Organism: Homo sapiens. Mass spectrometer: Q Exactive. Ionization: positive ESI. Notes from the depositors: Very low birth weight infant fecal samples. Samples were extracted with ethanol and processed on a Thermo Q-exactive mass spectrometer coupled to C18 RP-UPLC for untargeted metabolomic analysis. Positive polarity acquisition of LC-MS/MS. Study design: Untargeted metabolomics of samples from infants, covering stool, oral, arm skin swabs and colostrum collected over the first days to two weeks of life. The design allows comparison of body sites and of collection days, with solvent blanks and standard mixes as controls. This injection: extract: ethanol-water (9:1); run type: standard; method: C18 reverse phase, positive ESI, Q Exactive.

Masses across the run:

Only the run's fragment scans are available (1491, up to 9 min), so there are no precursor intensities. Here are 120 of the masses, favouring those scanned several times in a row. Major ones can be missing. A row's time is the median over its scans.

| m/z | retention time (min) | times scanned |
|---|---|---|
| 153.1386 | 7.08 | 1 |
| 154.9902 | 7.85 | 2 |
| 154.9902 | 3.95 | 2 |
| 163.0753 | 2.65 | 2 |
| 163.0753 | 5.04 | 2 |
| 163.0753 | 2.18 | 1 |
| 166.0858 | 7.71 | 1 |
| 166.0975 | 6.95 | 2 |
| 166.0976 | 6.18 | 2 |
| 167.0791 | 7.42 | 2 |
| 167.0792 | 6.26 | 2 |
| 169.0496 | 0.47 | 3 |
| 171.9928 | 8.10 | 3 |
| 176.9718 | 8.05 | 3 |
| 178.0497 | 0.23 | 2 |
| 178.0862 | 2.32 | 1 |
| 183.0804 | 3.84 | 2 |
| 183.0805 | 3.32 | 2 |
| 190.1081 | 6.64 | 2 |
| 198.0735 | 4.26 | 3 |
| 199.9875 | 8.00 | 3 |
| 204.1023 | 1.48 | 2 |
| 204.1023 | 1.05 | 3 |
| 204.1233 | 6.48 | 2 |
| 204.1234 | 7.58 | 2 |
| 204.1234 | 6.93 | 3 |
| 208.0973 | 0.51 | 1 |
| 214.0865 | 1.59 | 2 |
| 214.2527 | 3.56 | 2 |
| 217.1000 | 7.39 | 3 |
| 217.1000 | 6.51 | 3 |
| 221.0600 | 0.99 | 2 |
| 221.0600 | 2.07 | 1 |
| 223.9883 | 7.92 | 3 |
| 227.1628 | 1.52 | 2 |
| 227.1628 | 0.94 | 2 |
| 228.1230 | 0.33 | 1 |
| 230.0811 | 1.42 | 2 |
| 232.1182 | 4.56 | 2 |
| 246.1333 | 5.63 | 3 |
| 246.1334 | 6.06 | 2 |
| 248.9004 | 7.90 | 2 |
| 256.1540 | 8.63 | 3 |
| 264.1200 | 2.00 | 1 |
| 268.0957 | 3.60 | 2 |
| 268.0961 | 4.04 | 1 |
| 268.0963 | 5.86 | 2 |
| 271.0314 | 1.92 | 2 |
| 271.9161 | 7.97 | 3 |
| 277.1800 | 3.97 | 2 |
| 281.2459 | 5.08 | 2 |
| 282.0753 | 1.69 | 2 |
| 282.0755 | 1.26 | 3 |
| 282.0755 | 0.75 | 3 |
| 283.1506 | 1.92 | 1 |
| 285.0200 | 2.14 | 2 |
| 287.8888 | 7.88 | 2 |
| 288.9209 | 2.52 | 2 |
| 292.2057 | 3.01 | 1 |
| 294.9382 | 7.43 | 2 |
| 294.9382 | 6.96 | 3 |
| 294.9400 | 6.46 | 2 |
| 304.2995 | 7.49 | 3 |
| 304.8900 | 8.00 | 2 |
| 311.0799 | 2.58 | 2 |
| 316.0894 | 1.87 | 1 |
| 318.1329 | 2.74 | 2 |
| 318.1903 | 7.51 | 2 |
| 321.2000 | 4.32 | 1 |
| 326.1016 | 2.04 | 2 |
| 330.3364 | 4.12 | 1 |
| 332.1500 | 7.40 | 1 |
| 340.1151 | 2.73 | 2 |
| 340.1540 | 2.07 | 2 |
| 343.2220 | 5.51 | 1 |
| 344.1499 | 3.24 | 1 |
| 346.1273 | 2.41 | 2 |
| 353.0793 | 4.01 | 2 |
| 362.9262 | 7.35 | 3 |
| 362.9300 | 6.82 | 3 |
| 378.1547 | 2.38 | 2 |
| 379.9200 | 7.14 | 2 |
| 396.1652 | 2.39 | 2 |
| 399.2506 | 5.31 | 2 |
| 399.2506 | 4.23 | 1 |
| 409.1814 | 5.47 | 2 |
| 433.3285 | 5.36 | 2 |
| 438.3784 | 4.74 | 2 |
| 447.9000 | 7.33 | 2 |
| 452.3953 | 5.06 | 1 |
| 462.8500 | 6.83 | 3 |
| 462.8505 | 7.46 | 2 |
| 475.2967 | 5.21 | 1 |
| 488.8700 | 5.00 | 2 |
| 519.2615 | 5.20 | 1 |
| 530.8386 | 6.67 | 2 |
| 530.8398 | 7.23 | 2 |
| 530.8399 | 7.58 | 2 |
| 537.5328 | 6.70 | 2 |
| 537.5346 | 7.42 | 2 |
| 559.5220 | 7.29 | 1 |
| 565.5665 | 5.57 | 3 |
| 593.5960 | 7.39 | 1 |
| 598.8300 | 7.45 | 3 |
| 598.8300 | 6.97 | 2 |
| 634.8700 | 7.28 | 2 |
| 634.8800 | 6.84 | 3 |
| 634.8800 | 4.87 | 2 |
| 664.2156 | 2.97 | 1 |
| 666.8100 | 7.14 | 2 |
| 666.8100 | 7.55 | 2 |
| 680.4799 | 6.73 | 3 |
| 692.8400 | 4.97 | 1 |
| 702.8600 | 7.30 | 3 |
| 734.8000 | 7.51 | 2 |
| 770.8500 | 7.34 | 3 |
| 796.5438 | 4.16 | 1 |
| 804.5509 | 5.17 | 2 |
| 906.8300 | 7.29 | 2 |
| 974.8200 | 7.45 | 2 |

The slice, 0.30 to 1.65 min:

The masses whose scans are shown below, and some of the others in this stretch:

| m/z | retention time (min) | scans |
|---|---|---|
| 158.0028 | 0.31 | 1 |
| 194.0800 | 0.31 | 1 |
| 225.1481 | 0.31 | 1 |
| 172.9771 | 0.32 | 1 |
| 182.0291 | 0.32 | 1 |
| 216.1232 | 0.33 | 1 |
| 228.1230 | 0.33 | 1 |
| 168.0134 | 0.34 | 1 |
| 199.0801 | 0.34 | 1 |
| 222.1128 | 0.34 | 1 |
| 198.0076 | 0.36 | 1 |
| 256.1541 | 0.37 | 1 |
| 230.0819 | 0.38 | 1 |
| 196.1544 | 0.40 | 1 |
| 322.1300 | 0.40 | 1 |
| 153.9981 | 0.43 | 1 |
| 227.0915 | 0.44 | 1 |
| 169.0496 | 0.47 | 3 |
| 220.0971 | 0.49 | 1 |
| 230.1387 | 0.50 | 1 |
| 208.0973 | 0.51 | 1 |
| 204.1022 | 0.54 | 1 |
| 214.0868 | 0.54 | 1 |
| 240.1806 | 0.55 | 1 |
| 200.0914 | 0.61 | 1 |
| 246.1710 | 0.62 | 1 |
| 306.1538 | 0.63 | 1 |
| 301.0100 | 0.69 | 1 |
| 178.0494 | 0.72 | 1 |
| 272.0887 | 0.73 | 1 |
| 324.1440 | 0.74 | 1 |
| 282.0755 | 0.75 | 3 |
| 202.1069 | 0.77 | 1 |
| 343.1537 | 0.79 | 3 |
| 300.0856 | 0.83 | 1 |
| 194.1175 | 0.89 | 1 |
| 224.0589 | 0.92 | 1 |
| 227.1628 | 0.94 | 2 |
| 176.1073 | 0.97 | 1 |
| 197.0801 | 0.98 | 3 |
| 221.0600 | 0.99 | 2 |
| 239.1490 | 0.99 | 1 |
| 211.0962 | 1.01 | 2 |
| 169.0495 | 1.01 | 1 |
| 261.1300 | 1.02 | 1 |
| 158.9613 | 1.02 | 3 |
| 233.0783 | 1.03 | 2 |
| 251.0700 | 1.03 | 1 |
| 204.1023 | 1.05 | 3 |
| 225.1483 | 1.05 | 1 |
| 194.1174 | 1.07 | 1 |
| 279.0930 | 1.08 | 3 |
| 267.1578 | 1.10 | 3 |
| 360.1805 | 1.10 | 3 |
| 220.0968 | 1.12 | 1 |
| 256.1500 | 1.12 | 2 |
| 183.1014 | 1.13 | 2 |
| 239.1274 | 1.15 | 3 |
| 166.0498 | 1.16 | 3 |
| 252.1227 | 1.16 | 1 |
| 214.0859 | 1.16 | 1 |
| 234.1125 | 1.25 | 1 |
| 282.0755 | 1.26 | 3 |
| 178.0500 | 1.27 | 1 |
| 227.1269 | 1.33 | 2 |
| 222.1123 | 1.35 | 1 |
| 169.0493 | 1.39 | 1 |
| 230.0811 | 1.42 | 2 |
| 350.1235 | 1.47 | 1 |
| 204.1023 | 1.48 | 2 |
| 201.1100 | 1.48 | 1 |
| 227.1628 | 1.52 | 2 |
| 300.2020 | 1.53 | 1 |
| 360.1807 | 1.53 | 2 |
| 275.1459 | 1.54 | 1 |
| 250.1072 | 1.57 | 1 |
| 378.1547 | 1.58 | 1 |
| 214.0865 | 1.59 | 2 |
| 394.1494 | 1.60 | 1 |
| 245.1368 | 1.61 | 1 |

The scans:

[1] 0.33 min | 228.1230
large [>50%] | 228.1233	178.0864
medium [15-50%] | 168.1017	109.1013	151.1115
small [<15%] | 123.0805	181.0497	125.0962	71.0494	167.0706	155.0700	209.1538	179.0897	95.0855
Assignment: Ion C11H18NO4+, likely [M+H]+ of C11H17NO4; structure open. (p = 0.77).
Annotated peaks:
228.1233: precursor
178.0864: C10H12NO2+
168.1017: C9H14NO2+
167.0706: C9H11O3+
155.0700: C8H11O3+
151.1115: C10H15O+
125.0962: C8H13O+
123.0805: C8H11O+
109.1013: C8H13+
95.0855: C7H11+
71.0494: C4H7O+

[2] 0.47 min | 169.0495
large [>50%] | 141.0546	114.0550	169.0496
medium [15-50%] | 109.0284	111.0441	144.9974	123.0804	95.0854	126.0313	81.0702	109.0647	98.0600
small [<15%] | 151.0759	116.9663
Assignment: Ion C8H9O4+, likely [M+H]+ of C8H8O4; structure open. (p = 0.97).
Annotated peaks:
169.0496: precursor
141.0546: C7H9O3+
126.0313: C6H6O3+•
111.0441: C6H7O2+
109.0284: C6H5O2+
81.0702: C6H9+
Chance of each structure for C8H8O4 [M+H]+:
2,6-Dimethoxyquinone, COC1=CC(=O)C=C(OC)C1=O, p=9%
2,5-Dimethoxy-1,4-benzoquinone, COC1=CC(=O)C(OC)=CC1=O, p=4%
none of these, p=87%

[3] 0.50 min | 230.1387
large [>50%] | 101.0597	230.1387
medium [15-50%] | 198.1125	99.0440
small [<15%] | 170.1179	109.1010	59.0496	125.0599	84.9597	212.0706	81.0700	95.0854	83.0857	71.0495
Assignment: The ion is C11H20NO4+. (p = 1.00).
Annotated peaks:
230.1387: precursor
198.1125: C10H16NO3+
170.1179: C9H16NO2+
125.0599: C7H9O2+
109.1010: C8H13+
101.0597: C5H9O2+
99.0440: C5H7O2+
95.0854: C7H11+
83.0857: C6H11+
81.0700: C6H9+
71.0495: C4H7O+
59.0496: C3H7O+

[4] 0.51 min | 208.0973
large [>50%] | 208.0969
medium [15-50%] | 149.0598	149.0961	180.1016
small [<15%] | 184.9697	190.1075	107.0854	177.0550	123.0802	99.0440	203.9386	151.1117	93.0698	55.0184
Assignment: Ion C11H14NO3+, likely [M+H]+ of C11H13NO3; structure open. (p = 0.77).
Annotated peaks:
208.0969: precursor
180.1016: C10H14NO2+
177.0550: C10H9O3+
149.0961: C10H13O+
149.0598: C9H9O2+
123.0802: C8H11O+
107.0854: C8H11+
99.0440: C5H7O2+
93.0698: C7H9+
55.0184: C3H3O+

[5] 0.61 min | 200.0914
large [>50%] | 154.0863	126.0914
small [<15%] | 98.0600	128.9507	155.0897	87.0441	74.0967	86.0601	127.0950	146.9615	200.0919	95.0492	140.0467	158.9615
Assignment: Ion formula probably C9H14NO4+. (p = 0.80).
Annotated peaks:
200.0919: precursor
154.0863: C8H12NO2+
126.0914: C7H12NO+
98.0600: C5H8NO+
95.0492: C6H7O+
87.0441: C4H7O2+
86.0601: C4H8NO+

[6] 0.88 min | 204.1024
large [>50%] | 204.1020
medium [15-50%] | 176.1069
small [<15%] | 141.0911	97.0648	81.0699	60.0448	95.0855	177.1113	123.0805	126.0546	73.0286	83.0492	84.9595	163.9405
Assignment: Ion formula probably C12H14NO2+. (p = 0.78).
Annotated peaks:
204.1020: precursor
176.1069: C11H14NO+
126.0546: C6H8NO2+
123.0805: C8H11O+
97.0648: C6H9O+
95.0855: C7H11+
83.0492: C5H7O+
81.0699: C6H9+
73.0286: C3H5O2+
60.0448: C2H6NO+

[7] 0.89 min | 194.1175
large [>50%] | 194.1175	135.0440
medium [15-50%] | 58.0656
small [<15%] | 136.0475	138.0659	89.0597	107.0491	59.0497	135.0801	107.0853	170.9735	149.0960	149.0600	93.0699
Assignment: [M]+ of C11H16NO2; a weak lead is (4-carboxyphenyl)methyl-trimethylazanium, C[N+](C)(C)Cc1ccc(C(=O)O)cc1 or something close to it. (p = 0.52).
Annotated peaks:
194.1175: precursor
135.0801: C9H11O+
135.0440: C8H7O2+
107.0491: C7H7O+
59.0497: C3H7O+
58.0656: C3H8N+
Chance of each structure for C11H16NO2 [M]+:
(4-carboxyphenyl)methyl-trimethylazanium, C[N+](C)(C)Cc1ccc(C(=O)O)cc1, p=38%
(3-carboxyphenyl)methyl-trimethylazanium, C[N+](C)(C)Cc1cccc(C(=O)O)c1, p=6%
none of these, p=56%

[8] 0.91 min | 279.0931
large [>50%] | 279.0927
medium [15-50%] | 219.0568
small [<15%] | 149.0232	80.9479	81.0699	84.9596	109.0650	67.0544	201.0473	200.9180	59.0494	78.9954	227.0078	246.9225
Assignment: Ion formula probably C18H16OP+.

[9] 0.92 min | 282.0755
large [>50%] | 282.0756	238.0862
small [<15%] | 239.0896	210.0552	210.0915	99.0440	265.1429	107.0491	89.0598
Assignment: Ion C16H12NO4+, likely [M+H]+ of C16H11NO4; structure open. (p = 0.81).
Annotated peaks:
282.0756: precursor
238.0862: C15H12NO2+
210.0915: C14H12NO+
210.0552: C13H8NO2+

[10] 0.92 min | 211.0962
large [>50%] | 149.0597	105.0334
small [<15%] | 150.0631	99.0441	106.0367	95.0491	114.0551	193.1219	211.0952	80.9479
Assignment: [M+H]+ of C11H14O4; a weak lead is 2-(2-Hydroxyethoxy)ethyl benzoate, O=C(OCCOCCO)c1ccccc1 or something close to it. (p = 0.52).
Annotated peaks:
211.0952: precursor
149.0597: C9H9O2+
105.0334: C7H5O+
99.0441: C5H7O2+
Chance of each structure for C11H14O4 [M+H]+:
2-(2-Hydroxyethoxy)ethyl benzoate, O=C(OCCOCCO)c1ccccc1, p=44%
none of these, p=56%

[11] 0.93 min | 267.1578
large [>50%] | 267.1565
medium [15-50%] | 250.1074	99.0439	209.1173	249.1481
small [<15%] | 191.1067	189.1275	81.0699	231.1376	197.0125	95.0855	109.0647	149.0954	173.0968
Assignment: Precursor loses H2O to 249.1481, 2 H2O to 231.1376. Small ions: 95.0855 C7H11+, 81.0699 C6H9+. Formula: undetermined. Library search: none.

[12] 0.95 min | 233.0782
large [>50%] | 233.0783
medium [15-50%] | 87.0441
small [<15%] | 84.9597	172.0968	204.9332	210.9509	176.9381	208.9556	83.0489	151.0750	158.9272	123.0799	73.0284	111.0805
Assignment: Ion formula probably C11H14NaO4+. This scan alone may not settle the call.

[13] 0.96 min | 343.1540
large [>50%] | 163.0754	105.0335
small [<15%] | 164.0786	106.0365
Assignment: [M+H]+ of C20H22O5; best candidate, uncertain: Di(propylene glycol) dibenzoate, CC(COCC(C)OC(=O)c1ccccc1)OC(=O)c1ccccc1. (p = 0.61).
Annotated peaks:
163.0754: C10H11O2+
105.0335: C7H5O+
Chance of each structure for C20H22O5 [M+H]+:
Di(propylene glycol) dibenzoate, CC(COCC(C)OC(=O)c1ccccc1)OC(=O)c1ccccc1, p=61%
2-(2-benzoyloxypropoxy)propyl benzoate, CC(COC(=O)c1ccccc1)OCC(C)OC(=O)c1ccccc1, p=11%
3-(3-benzoyloxypropoxy)propyl benzoate, O=C(OCCCOCCCOC(=O)c1ccccc1)c1ccccc1, p=10%
2-(1-benzoyloxypropan-2-yloxy)propyl benzoate, CC(COC(=O)c1ccccc1)OC(C)COC(=O)c1ccccc1, p=9%
none of these, p=9%

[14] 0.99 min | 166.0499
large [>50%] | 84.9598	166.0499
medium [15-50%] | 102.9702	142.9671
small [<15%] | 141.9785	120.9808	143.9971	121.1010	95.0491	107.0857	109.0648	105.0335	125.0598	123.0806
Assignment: Ion formula probably C8H8NO3+. The call may need more than this one scan. Some main peaks are unassigned, so the spectrum may be mixed.

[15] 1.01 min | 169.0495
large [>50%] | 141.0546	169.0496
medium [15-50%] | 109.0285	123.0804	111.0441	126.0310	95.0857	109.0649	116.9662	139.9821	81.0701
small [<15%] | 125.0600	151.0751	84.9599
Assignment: Ion C8H9O4+, likely [M+H]+ of C8H8O4; structure open. (p = 0.95).
Annotated peaks:
169.0496: precursor
141.0546: C7H9O3+
126.0310: C6H6O3+•
125.0600: C7H9O2+
111.0441: C6H7O2+
109.0285: C6H5O2+
81.0701: C6H9+
Chance of each structure for C8H8O4 [M+H]+:
2,6-Dimethoxyquinone, COC1=CC(=O)C=C(OC)C1=O, p=17%
2,5-Dimethoxy-1,4-benzoquinone, COC1=CC(=O)C(OC)=CC1=O, p=10%
4,5-dimethoxycyclohexa-3,5-diene-1,2-dione, COC1=CC(=O)C(=O)C=C1OC, p=4%
3,5-dimethoxycyclohexa-3,5-diene-1,2-dione, COC1=CC(=O)C(=O)C(OC)=C1, p=4%
2,3-Dimethoxy-1,4-benzoquinone, COC1=C(OC)C(=O)C=CC1=O, p=3%
none of these, p=62%

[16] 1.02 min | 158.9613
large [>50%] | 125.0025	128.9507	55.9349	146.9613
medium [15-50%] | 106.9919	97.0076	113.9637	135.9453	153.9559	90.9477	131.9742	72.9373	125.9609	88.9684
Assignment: Likely salt cluster ion. (p = 0.80)

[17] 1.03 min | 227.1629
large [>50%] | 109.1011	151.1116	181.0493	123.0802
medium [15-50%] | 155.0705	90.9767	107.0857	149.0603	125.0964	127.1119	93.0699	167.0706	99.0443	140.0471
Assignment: Ion C13H23O3+, likely [M+H]+ of C13H22O3; structure open. (p = 0.96).
Annotated peaks:
155.0705: C8H11O3+
151.1116: C10H15O+
127.1119: C8H15O+
125.0964: C8H13O+
123.0802: C8H11O+
109.1011: C8H13+
107.0857: C8H11+
99.0443: C5H7O2+
93.0699: C7H9+

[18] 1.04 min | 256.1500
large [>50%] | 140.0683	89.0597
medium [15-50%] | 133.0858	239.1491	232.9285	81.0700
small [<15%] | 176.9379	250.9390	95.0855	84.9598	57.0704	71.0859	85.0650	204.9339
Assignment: Small ions: 89.0597 C4H9O2+, 71.0859 C5H11+, 57.0704 C4H9+. Often a marker: 89.0597 (polyethylene glycol unit); isomers are possible. Formula: undetermined. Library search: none.

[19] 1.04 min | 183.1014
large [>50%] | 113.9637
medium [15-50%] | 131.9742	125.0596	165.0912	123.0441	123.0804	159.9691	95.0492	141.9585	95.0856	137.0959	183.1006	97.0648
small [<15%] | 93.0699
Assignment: Ion C10H15O3+, likely [M+H]+ of C10H14O3; structure open. (p = 0.81).
Annotated peaks:
183.1006: precursor
165.0912: C10H13O2+
137.0959: C9H13O+
125.0596: C7H9O2+
123.0804: C8H11O+
123.0441: C7H7O2+
97.0648: C6H9O+
95.0856: C7H11+
95.0492: C6H7O+
93.0699: C7H9+

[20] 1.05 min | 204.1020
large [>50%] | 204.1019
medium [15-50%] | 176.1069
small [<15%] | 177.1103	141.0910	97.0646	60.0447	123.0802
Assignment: The ion is C12H14NO2+. (p = 0.99).
Annotated peaks:
204.1019: precursor
176.1069: C11H14NO+
97.0646: C6H9O+

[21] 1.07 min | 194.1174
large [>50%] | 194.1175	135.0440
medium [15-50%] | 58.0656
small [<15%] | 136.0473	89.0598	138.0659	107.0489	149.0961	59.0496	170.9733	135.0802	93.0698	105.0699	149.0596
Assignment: [M]+ of C11H16NO2; a weak lead is (4-carboxyphenyl)methyl-trimethylazanium, C[N+](C)(C)Cc1ccc(C(=O)O)cc1 or something close to it. (p = 0.52).
Annotated peaks:
194.1175: precursor
149.0961: C10H13O+
135.0440: C8H7O2+
107.0489: C7H7O+
59.0496: C3H7O+
58.0656: C3H8N+
Chance of each structure for C11H16NO2 [M]+:
(4-carboxyphenyl)methyl-trimethylazanium, C[N+](C)(C)Cc1ccc(C(=O)O)cc1, p=39%
(3-carboxyphenyl)methyl-trimethylazanium, C[N+](C)(C)Cc1cccc(C(=O)O)c1, p=6%
none of these, p=55%

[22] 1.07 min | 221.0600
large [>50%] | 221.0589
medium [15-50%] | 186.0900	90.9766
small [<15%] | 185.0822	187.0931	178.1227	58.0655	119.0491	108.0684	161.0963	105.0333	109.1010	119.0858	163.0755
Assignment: Ion C10H10ClN4+, likely [M+H]+ of C10H9ClN4; structure open. (p = 0.91).
Annotated peaks:
221.0589: precursor
186.0900: C10H10N4+•
185.0822: C10H9N4+
Chance of each structure for C10H9ClN4 [M+H]+:
4-N-(5-chloropyrimidin-2-yl)benzene-1,4-diamine, Nc1ccc(Nc2ncc(Cl)cn2)cc1, p=27%
Nc1ccc(Nc2nccc(Cl)n2)cc1 (in silico), p=12%
4-N-(6-chloropyridazin-3-yl)benzene-1,4-diamine, Nc1ccc(Nc2ccc(Cl)nn2)cc1, p=3%
none of these, p=58%

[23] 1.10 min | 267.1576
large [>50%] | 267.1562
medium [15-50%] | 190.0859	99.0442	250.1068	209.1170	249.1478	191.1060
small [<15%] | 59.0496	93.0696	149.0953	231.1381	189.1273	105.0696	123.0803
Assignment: Precursor loses H2O to 249.1478. Small ions: 105.0696 C8H9+, 93.0696 C7H9+, 59.0496 C3H7O+. Formula: undetermined. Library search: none.

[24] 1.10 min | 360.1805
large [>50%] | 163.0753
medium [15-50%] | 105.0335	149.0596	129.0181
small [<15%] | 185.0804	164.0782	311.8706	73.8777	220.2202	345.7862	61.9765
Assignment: Ion C20H26NO5+, likely [M+NH4]+ of C20H22O5; structure open. (p = 0.95).
Annotated peaks:
185.0804: C9H13O4+
163.0753: C10H11O2+
149.0596: C9H9O2+
129.0181: C5H5O4+
105.0335: C7H5O+

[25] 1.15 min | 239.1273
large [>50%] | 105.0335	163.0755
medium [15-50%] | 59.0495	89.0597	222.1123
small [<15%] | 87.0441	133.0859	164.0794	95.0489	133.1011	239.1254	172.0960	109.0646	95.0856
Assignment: Ion C13H19O4+, likely [M+H]+ of C13H18O4; structure open. (p = 0.94).
Annotated peaks:
239.1254: precursor
163.0755: C10H11O2+
133.1011: C10H13+
133.0859: C6H13O3+
109.0646: C7H9O+
105.0335: C7H5O+
95.0856: C7H11+
95.0489: C6H7O+
89.0597: C4H9O2+
87.0441: C4H7O2+
59.0495: C3H7O+
Chance of each structure for C13H18O4 [M+H]+:
2-[2-(2-methoxyethoxy)ethoxy]-1-phenylethanone, COCCOCCOCC(=O)c1ccccc1, p=14%
1-(2-hydroxypropoxy)propan-2-yl benzoate, CC(O)COCC(C)OC(=O)c1ccccc1, p=9%
none of these, p=77%

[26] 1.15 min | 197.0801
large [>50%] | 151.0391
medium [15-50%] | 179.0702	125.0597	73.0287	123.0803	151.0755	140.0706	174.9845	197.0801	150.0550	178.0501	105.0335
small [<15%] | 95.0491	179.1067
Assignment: Ion C10H13O4+, likely [M+H]+ of C10H12O4; structure open. (p = 0.84).
Annotated peaks:
197.0801: precursor
179.0702: C10H11O3+
151.0755: C9H11O2+
151.0391: C8H7O3+
125.0597: C7H9O2+
123.0803: C8H11O+
105.0335: C7H5O+
95.0491: C6H7O+
73.0287: C3H5O2+

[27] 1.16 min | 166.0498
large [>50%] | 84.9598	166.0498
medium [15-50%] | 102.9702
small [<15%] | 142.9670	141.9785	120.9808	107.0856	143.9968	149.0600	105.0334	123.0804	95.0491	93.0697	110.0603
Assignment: Ion formula probably C8H8NO3+. The call may need more than this one scan. Some main peaks are unassigned, so the spectrum may be mixed.

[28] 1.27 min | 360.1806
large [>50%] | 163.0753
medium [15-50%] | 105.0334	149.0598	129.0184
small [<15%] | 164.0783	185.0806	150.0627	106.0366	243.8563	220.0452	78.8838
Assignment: Ion C20H26NO5+, likely [M+NH4]+ of C20H22O5; structure open. (p = 0.95).
Annotated peaks:
185.0806: C9H13O4+
163.0753: C10H11O2+
149.0598: C9H9O2+
129.0184: C5H5O4+
105.0334: C7H5O+

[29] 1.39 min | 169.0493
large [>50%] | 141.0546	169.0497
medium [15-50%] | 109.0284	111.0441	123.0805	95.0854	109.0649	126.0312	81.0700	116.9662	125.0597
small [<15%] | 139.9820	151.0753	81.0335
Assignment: The ion is C8H9O4+. (p = 1.00).
Annotated peaks:
169.0497: precursor
141.0546: C7H9O3+
126.0312: C6H6O3+•
125.0597: C7H9O2+
111.0441: C6H7O2+
109.0284: C6H5O2+
81.0700: C6H9+
81.0335: C5H5O+

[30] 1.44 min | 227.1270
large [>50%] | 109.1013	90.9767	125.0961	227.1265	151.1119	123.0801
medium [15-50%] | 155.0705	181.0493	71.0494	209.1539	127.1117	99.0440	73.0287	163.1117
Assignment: Ion C12H19O4+, likely [M+H]+ of C12H18O4; structure open. (p = 0.97).
Annotated peaks:
227.1265: precursor
163.1117: C11H15O+
155.0705: C8H11O3+
151.1119: C10H15O+
127.1117: C8H15O+
125.0961: C8H13O+
123.0801: C8H11O+
109.1013: C8H13+
99.0440: C5H7O2+
73.0287: C3H5O2+
71.0494: C4H7O+

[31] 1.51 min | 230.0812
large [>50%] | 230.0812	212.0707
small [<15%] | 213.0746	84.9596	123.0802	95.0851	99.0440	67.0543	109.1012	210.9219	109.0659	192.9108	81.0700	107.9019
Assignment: Ion C13H12NO3+, likely [M+H]+ of C13H11NO3; structure open. (p = 0.94).
Annotated peaks:
230.0812: precursor
212.0707: C13H10NO2+
99.0440: C5H7O2+
67.0543: C5H7+

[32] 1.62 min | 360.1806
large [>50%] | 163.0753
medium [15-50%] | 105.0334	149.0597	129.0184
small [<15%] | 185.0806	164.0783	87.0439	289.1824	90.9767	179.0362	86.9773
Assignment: Ion C20H26NO5+, likely [M+NH4]+ of C20H22O5; structure open. (p = 0.95). Class: Benzene and substituted derivatives.
Annotated peaks:
185.0806: C9H13O4+
163.0753: C10H11O2+
149.0597: C9H9O2+
129.0184: C5H5O4+
105.0334: C7H5O+
87.0439: C4H7O2+

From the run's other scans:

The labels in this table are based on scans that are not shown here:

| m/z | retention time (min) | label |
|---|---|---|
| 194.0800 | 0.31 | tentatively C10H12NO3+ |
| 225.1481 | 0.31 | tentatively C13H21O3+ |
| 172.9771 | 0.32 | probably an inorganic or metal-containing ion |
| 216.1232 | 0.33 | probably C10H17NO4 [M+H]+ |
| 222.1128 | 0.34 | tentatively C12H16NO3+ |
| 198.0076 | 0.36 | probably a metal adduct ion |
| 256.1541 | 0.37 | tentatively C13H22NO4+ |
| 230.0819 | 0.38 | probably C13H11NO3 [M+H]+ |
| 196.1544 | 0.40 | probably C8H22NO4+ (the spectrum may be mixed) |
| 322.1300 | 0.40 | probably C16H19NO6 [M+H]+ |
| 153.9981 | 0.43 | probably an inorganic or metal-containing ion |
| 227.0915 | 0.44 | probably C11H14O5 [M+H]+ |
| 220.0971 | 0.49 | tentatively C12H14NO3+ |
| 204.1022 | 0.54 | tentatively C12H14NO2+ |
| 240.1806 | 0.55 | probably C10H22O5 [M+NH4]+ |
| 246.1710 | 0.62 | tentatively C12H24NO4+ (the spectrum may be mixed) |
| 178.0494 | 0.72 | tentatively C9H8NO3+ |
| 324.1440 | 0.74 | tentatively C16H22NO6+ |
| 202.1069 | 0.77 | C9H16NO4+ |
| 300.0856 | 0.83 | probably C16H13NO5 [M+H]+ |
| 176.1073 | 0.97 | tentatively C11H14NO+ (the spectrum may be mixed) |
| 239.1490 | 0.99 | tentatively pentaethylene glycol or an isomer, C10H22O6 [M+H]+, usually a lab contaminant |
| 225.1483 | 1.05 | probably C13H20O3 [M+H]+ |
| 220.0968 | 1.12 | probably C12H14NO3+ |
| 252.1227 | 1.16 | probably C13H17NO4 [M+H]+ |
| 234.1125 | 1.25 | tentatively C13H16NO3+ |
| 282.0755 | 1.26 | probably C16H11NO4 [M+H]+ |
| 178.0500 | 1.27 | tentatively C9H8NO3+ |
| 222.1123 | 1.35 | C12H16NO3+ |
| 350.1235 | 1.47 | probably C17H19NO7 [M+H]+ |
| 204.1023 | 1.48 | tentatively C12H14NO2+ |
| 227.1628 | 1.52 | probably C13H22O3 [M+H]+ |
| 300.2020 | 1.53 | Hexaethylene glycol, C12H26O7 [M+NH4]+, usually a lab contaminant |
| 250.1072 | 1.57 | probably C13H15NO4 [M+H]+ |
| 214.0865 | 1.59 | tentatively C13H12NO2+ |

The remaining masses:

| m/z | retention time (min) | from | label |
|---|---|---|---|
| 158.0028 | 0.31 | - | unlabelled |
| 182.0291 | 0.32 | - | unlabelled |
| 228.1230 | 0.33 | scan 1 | probably C11H17NO4 [M+H]+ |
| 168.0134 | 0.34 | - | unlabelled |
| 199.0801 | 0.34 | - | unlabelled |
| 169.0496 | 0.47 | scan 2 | probably C8H8O4 [M+H]+ |
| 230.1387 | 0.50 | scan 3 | C11H20NO4+ |
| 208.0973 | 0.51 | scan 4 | probably C11H13NO3 [M+H]+ |
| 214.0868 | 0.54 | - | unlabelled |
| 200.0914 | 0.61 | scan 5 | tentatively C9H14NO4+ |
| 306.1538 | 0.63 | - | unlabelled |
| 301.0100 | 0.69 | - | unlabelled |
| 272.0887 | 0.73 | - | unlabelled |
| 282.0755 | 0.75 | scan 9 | probably C16H11NO4 [M+H]+ |
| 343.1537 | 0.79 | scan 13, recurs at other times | tentatively Di(propylene glycol) dibenzoate, C20H22O5 [M+H]+, usually a lab contaminant (perhaps background, or a peak's tail) |
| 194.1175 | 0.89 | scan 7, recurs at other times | tentatively (4-carboxyphenyl)methyl-trimethylazanium or an isomer, C11H16NO2 [M]+, usually a lab contaminant (perhaps background, or a peak's tail) |
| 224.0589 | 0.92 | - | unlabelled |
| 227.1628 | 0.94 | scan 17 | probably C13H22O3 [M+H]+ |
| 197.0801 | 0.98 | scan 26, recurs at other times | probably C10H12O4 [M+H]+ (perhaps background, or a peak's tail) |
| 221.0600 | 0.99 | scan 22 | probably C10H9ClN4 [M+H]+ |
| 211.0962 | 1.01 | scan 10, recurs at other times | tentatively 2-(2-Hydroxyethoxy)ethyl benzoate or an isomer, C11H14O4 [M+H]+, usually a lab contaminant (perhaps background, or a peak's tail) |
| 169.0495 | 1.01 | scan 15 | probably C8H8O4 [M+H]+ |
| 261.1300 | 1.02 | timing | probably [M+Na]+ of the molecule that gives 239.1490 (tentatively pentaethylene glycol or an isomer), usually a lab contaminant |
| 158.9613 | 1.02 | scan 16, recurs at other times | probably a salt cluster ion (perhaps background, or a peak's tail) |
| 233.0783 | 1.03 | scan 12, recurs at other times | tentatively C11H14NaO4+ (perhaps background, or a peak's tail) |
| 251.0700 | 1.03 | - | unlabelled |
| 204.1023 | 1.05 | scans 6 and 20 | tentatively C12H14NO2+ |
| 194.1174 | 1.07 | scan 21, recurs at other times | tentatively (4-carboxyphenyl)methyl-trimethylazanium or an isomer, C11H16NO2 [M]+, usually a lab contaminant (perhaps background, or a peak's tail) |
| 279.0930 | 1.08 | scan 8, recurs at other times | tentatively C18H16OP+ (perhaps background, or a peak's tail) |
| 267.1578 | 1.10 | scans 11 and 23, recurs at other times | unlabelled (perhaps background, or a peak's tail) |
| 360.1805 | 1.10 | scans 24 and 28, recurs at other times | probably C20H22O5 [M+NH4]+ (perhaps background, or a peak's tail) |
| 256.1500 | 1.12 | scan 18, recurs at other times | unlabelled (perhaps background, or a peak's tail) |
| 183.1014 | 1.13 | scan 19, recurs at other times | probably C10H14O3 [M+H]+ (perhaps background, or a peak's tail) |
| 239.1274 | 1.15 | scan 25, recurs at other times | probably C13H18O4 [M+H]+ (perhaps background, or a peak's tail) |
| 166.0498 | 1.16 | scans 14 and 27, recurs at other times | tentatively C8H8NO3+ (the spectrum may be mixed) (perhaps background, or a peak's tail) |
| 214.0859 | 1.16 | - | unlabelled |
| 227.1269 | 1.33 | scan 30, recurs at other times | probably C12H18O4 [M+H]+ (perhaps background, or a peak's tail) |
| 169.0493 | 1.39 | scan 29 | C8H9O4+ |
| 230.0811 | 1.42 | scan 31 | probably C13H11NO3 [M+H]+ |
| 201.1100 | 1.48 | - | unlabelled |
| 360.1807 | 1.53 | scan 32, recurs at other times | probably C20H22O5 [M+NH4]+ (perhaps background, or a peak's tail) |
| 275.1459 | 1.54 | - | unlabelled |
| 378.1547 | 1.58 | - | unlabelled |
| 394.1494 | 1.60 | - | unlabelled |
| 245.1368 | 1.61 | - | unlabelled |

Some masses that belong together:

- At 0.99 min, 2 masses probably come from one molecule, tentatively pentaethylene glycol or an isomer (C10H22O6), usually a lab contaminant: 239.1490 [M+H]+ and 261.1300 [M+Na]+.